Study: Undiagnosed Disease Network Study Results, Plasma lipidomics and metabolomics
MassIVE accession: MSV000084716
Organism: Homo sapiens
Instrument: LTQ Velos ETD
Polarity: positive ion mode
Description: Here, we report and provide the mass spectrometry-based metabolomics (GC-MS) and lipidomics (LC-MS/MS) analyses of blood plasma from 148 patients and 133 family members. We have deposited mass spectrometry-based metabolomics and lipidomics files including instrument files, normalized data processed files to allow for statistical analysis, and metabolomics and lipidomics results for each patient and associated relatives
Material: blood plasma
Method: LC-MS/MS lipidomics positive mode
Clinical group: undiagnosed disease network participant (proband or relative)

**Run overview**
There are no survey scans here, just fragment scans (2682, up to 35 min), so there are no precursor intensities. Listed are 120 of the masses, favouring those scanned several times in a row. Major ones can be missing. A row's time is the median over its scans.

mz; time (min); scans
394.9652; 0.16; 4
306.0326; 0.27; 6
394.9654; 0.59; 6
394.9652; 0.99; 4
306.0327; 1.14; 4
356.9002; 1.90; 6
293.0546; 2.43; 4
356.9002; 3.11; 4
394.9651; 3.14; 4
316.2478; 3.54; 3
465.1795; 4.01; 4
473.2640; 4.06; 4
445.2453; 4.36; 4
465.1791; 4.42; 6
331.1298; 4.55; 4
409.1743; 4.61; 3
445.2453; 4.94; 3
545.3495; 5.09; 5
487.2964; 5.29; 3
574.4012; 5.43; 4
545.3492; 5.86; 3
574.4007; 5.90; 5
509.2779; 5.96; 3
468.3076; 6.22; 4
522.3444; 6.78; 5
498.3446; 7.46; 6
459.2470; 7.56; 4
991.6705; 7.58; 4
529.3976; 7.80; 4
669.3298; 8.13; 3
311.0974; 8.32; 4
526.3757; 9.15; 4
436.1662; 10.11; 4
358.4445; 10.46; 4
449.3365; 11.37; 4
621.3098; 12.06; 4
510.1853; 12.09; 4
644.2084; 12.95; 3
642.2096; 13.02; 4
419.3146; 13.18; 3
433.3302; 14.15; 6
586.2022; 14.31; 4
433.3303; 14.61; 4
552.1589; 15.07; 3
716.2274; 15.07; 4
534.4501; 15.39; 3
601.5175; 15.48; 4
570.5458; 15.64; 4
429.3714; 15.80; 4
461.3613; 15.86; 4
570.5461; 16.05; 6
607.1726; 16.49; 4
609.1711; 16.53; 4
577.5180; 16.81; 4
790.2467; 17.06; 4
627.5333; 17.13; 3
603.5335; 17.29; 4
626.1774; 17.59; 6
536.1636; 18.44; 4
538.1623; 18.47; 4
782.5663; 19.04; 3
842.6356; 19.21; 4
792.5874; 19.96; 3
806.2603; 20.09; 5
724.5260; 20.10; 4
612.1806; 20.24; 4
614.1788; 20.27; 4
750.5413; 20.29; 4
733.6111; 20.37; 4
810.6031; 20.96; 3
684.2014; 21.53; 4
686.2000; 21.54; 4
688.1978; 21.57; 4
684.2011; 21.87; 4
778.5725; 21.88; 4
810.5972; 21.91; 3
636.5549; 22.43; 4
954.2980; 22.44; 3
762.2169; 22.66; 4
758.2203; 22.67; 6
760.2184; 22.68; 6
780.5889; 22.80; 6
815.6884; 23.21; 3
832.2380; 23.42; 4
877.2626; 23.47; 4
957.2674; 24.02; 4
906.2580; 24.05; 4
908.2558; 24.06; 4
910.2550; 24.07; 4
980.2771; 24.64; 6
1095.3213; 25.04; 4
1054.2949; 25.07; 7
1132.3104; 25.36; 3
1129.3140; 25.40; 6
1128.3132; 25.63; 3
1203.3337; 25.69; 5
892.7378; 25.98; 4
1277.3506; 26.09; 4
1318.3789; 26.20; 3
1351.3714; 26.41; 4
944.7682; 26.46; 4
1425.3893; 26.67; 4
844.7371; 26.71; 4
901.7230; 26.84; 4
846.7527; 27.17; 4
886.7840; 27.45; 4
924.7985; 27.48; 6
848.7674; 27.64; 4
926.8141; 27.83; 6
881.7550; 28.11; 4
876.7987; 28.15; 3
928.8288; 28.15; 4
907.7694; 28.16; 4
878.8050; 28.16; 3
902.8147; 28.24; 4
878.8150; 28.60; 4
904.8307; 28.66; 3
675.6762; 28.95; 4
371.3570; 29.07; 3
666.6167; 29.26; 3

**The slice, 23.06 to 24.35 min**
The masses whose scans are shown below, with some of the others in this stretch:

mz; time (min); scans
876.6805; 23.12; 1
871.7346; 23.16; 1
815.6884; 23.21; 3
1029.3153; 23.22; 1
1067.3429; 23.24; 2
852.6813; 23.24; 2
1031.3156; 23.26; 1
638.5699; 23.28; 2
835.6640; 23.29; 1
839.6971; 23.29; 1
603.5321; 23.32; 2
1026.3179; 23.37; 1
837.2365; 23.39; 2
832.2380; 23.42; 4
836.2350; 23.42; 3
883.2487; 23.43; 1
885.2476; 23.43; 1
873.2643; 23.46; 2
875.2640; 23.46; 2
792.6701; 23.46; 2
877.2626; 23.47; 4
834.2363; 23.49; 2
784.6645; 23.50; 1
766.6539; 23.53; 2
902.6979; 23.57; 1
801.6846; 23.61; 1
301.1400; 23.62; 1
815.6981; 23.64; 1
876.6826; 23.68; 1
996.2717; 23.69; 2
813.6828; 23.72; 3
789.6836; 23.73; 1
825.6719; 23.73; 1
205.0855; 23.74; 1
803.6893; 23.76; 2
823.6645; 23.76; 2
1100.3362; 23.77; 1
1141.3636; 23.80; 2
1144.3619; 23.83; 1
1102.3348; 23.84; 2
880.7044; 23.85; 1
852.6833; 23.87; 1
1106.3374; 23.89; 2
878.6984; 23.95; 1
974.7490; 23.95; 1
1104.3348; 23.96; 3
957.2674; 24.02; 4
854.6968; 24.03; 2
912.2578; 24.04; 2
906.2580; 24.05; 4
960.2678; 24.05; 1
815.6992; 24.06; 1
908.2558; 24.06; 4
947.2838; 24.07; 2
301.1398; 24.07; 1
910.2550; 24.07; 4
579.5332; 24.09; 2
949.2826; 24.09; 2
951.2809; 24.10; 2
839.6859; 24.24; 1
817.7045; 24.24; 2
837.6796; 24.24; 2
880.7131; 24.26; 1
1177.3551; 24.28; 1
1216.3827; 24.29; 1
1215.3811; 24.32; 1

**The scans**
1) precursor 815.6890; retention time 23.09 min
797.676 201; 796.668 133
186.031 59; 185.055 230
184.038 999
Tentatively the lipid SM 42:2;O2 (C47H93N2O6P, [M+H]+). What was isolated is the M+2 isotope of that ion.

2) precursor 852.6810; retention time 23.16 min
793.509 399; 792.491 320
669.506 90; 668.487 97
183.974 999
Best ion formula, uncertain: C50H95NO7P+. This scan alone may not settle the call. Some main peaks are unassigned, so the spectrum may be mixed.

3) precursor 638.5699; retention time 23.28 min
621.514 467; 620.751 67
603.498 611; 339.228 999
Ion formula C39H76NO5+; adduct and structure open. This scan alone may not settle the call. Some main peaks are unassigned, so the spectrum may be mixed.

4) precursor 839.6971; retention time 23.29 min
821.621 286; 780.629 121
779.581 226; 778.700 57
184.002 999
Best ion formula, uncertain: C49H96N2O6P+. This scan alone may not settle the call.

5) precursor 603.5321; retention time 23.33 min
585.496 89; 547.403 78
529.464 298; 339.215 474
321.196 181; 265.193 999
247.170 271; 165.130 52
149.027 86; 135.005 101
Ion formula C39H71O4+; adduct and structure open. This scan alone may not settle the call.

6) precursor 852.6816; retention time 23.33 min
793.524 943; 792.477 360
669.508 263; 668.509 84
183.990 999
Best ion formula, uncertain: C50H95NO7P+. This scan alone may not settle the call. Some main peaks are unassigned, so the spectrum may be mixed.

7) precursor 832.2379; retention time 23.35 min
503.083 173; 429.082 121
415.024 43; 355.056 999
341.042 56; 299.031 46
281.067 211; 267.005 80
Reads as siloxane background ion. This scan alone may not settle the call.

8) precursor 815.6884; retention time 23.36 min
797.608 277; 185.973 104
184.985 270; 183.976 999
Best ion formula, uncertain: C47H94N2O6P+. What was isolated is the M+2 isotope of that ion.

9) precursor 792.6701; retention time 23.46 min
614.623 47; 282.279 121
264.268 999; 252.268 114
Probably HexCer 42:2;O2, C48H91NO8, as [M+H-H2O]+.
Fragment ions:
252.268 C17H34N+
264.268 C18H34N+
282.279 C18H36NO+
614.623 C42H80NO+

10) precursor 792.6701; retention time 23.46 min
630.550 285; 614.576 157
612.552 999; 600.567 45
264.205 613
Best ion formula, uncertain: C48H90NO7+. This scan alone may not settle the call.

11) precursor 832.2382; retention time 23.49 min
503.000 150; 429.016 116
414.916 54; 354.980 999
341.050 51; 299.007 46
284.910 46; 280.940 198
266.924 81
Reads as siloxane background ion. This scan alone may not settle the call.

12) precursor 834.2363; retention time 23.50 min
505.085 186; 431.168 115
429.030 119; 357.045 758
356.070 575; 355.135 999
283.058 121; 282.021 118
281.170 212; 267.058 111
Reads as siloxane background ion. This scan alone may not settle the call.

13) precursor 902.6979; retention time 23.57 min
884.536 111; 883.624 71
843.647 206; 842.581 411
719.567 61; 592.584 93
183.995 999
Probably PC O-46:7, C54H96NO7P, as [M+H]+. This scan alone may not settle the call.
Fragment ions:
843.647 C51H90NO6P+•

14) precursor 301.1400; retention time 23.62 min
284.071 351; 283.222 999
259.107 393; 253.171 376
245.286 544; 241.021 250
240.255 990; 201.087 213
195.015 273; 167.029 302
Ion formula C16H22NaO4+; adduct and structure open. Another ion of the same compound would help confirm this. Some main peaks are unassigned, so the spectrum may be mixed.

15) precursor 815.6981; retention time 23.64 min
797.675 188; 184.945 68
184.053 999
Best ion formula, uncertain: C47H96N2O6P+.

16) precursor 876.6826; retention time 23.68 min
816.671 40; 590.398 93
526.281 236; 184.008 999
Best ion formula, uncertain: C52H95NO7P+. This scan alone may not settle the call.
Fragment ions:
590.398 C34H57NO5P+

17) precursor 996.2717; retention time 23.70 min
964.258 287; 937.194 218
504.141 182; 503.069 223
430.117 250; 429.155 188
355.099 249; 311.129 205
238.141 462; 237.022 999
Reads as siloxane background ion. This scan alone may not settle the call.

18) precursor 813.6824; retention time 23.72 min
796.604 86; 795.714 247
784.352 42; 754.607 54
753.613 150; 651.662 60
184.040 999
C47H94N2O6P+; most likely C47H93N2O6P as [M+H]+. No structure assigned. This scan alone may not settle the call.
Fragment ions:
184.040 C11H6NO2+
651.662 C43H87O3+
753.613 C45H86O6P+ (loss of C2H8N2)
754.607 C44H85NO6P+ (loss of C3H9N)

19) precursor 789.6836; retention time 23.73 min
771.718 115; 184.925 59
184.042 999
Best ion formula, uncertain: C45H94N2O6P+. This scan alone may not settle the call.

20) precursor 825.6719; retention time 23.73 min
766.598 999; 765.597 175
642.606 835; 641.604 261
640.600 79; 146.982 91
Tentatively the lipid SM 41:1;O2 (C46H93N2O6P, [M+Na]+). What was isolated is the M+2 isotope of that ion.

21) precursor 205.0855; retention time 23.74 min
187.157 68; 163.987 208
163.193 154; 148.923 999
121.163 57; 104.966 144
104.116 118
Best ion formula, uncertain: C12H13O3+. This scan alone may not settle the call. Some main peaks are unassigned, so the spectrum may be mixed.

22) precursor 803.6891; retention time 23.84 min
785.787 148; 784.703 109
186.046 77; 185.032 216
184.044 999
Best ion formula, uncertain: C46H94N2O6P+. What was isolated is the M+2 isotope of that ion.

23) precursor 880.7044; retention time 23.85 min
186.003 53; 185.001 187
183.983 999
Best ion formula, uncertain: C52H97NO7P+. What was isolated is the M+2 isotope of that ion.

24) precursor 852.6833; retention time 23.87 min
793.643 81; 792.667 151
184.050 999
Best ion formula, uncertain: C50H95NO7P+. This scan alone may not settle the call.

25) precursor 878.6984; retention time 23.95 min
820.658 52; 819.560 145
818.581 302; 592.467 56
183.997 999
Best ion formula, uncertain: C52H97NO7P+. This scan alone may not settle the call. Some main peaks are unassigned, so the spectrum may be mixed.

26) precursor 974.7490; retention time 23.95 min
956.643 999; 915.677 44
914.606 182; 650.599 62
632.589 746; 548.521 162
Best ion formula, uncertain: C54H104NO13+. This scan alone may not settle the call. Some main peaks are unassigned, so the spectrum may be mixed.

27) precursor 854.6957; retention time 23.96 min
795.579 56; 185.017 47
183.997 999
Best ion formula, uncertain: C50H97NO7P+. This scan alone may not settle the call. Some main peaks are unassigned, so the spectrum may be mixed.

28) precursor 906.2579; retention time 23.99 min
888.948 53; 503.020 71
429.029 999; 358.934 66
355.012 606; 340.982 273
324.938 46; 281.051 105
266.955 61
Reads as siloxane background ion. This scan alone may not settle the call.

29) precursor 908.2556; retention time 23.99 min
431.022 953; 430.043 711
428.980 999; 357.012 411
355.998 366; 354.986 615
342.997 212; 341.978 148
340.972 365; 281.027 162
Reads as siloxane background ion. This scan alone may not settle the call.

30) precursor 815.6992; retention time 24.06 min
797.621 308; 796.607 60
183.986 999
Best ion formula, uncertain: C47H96N2O6P+. This scan alone may not settle the call.

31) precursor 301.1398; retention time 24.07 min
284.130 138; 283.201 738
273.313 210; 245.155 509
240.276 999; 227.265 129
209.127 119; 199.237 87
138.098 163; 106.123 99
Ion formula C16H22NaO4+; adduct and structure open. Another ion of the same compound would help confirm this.

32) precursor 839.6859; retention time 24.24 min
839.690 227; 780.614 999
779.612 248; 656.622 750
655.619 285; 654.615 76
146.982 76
Best ion formula, uncertain: C47H95N2NaO6P+. What was isolated is the M+2 isotope of that ion.

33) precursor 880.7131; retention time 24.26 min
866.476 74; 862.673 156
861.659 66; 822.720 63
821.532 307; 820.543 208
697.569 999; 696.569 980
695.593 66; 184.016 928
Best ion formula, uncertain: C52H99NO7P+.
Fragment ions:
184.016 C7H7NO3P+
695.593 C39H84O7P+
696.569 C41H79NO5P+

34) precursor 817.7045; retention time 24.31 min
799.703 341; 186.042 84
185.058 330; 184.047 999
Best ion formula, uncertain: C47H96N2O6P+. What was isolated is the M+2 isotope of that ion.

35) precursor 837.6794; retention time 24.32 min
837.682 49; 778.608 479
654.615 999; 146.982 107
Probably SM 42:1;O2, C47H95N2O6P, as [M+Na]+.
Fragment ions:
146.982 C2H5NaO4P+
778.608 C44H86NNaO6P+ (loss of C3H9N)
837.682 C47H95N2NaO6P+ precursor

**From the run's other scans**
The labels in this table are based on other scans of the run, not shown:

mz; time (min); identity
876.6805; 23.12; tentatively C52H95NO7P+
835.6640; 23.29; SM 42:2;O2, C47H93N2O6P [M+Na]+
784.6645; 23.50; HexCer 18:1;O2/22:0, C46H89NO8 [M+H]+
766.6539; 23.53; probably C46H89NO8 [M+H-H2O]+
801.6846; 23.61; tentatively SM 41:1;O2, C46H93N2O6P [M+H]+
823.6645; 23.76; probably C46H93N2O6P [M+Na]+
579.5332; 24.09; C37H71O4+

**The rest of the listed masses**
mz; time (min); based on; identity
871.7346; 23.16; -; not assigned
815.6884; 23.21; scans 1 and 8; perhaps an isotope peak of C47H94N2O6P+
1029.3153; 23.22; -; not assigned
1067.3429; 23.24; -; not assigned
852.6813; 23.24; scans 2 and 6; tentatively C50H95NO7P+ (the spectrum may be mixed)
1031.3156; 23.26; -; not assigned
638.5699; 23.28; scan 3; probably C39H76NO5+ (the spectrum may be mixed)
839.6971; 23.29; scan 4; tentatively C49H96N2O6P+
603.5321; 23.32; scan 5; probably C39H71O4+
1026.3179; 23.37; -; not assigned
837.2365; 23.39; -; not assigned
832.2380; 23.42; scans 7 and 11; probably a siloxane background ion
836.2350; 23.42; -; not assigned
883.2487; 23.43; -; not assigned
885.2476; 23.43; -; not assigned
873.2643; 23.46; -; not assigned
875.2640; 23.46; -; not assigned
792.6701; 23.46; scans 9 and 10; likely HexCer 42:2;O2, C48H91NO8 [M+H-H2O]+
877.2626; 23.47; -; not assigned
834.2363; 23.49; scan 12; probably a siloxane background ion
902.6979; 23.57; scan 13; likely PC O-46:7, C54H96NO7P [M+H]+
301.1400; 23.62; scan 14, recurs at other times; probably C16H22NaO4+ (the spectrum may be mixed) (perhaps background, or a peak's tail)
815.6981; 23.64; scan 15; tentatively C47H96N2O6P+
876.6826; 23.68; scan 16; tentatively C52H95NO7P+
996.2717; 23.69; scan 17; probably a siloxane background ion
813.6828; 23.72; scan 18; probably C47H93N2O6P [M+H]+
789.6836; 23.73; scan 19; tentatively C45H94N2O6P+
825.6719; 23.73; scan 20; perhaps an isotope peak of C46H93N2NaO6P+
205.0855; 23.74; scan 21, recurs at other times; tentatively C12H13O3+ (the spectrum may be mixed) (perhaps background, or a peak's tail)
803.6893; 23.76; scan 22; perhaps an isotope peak of C46H94N2O6P+
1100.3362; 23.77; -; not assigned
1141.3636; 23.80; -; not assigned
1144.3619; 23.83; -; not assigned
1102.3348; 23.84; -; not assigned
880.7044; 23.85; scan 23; perhaps an isotope peak of C52H97NO7P+
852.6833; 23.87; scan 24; tentatively C50H95NO7P+
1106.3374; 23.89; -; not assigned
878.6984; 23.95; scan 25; tentatively C52H97NO7P+ (the spectrum may be mixed)
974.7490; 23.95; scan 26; tentatively C54H104NO13+ (the spectrum may be mixed)
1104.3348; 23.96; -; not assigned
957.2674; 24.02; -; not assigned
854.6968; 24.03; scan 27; tentatively C50H97NO7P+ (the spectrum may be mixed)
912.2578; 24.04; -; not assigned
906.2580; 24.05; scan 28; probably a siloxane background ion
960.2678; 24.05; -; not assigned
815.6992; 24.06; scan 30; tentatively C47H96N2O6P+
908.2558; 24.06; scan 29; probably a siloxane background ion
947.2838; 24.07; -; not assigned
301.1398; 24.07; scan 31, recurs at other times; probably C16H22NaO4+ (perhaps background, or a peak's tail)
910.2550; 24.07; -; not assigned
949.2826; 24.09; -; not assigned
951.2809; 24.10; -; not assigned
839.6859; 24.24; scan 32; perhaps an isotope peak of C47H95N2NaO6P+
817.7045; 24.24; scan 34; perhaps an isotope peak of C47H96N2O6P+
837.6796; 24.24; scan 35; likely SM 42:1;O2, C47H95N2O6P [M+Na]+
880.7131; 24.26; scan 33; tentatively C52H99NO7P+
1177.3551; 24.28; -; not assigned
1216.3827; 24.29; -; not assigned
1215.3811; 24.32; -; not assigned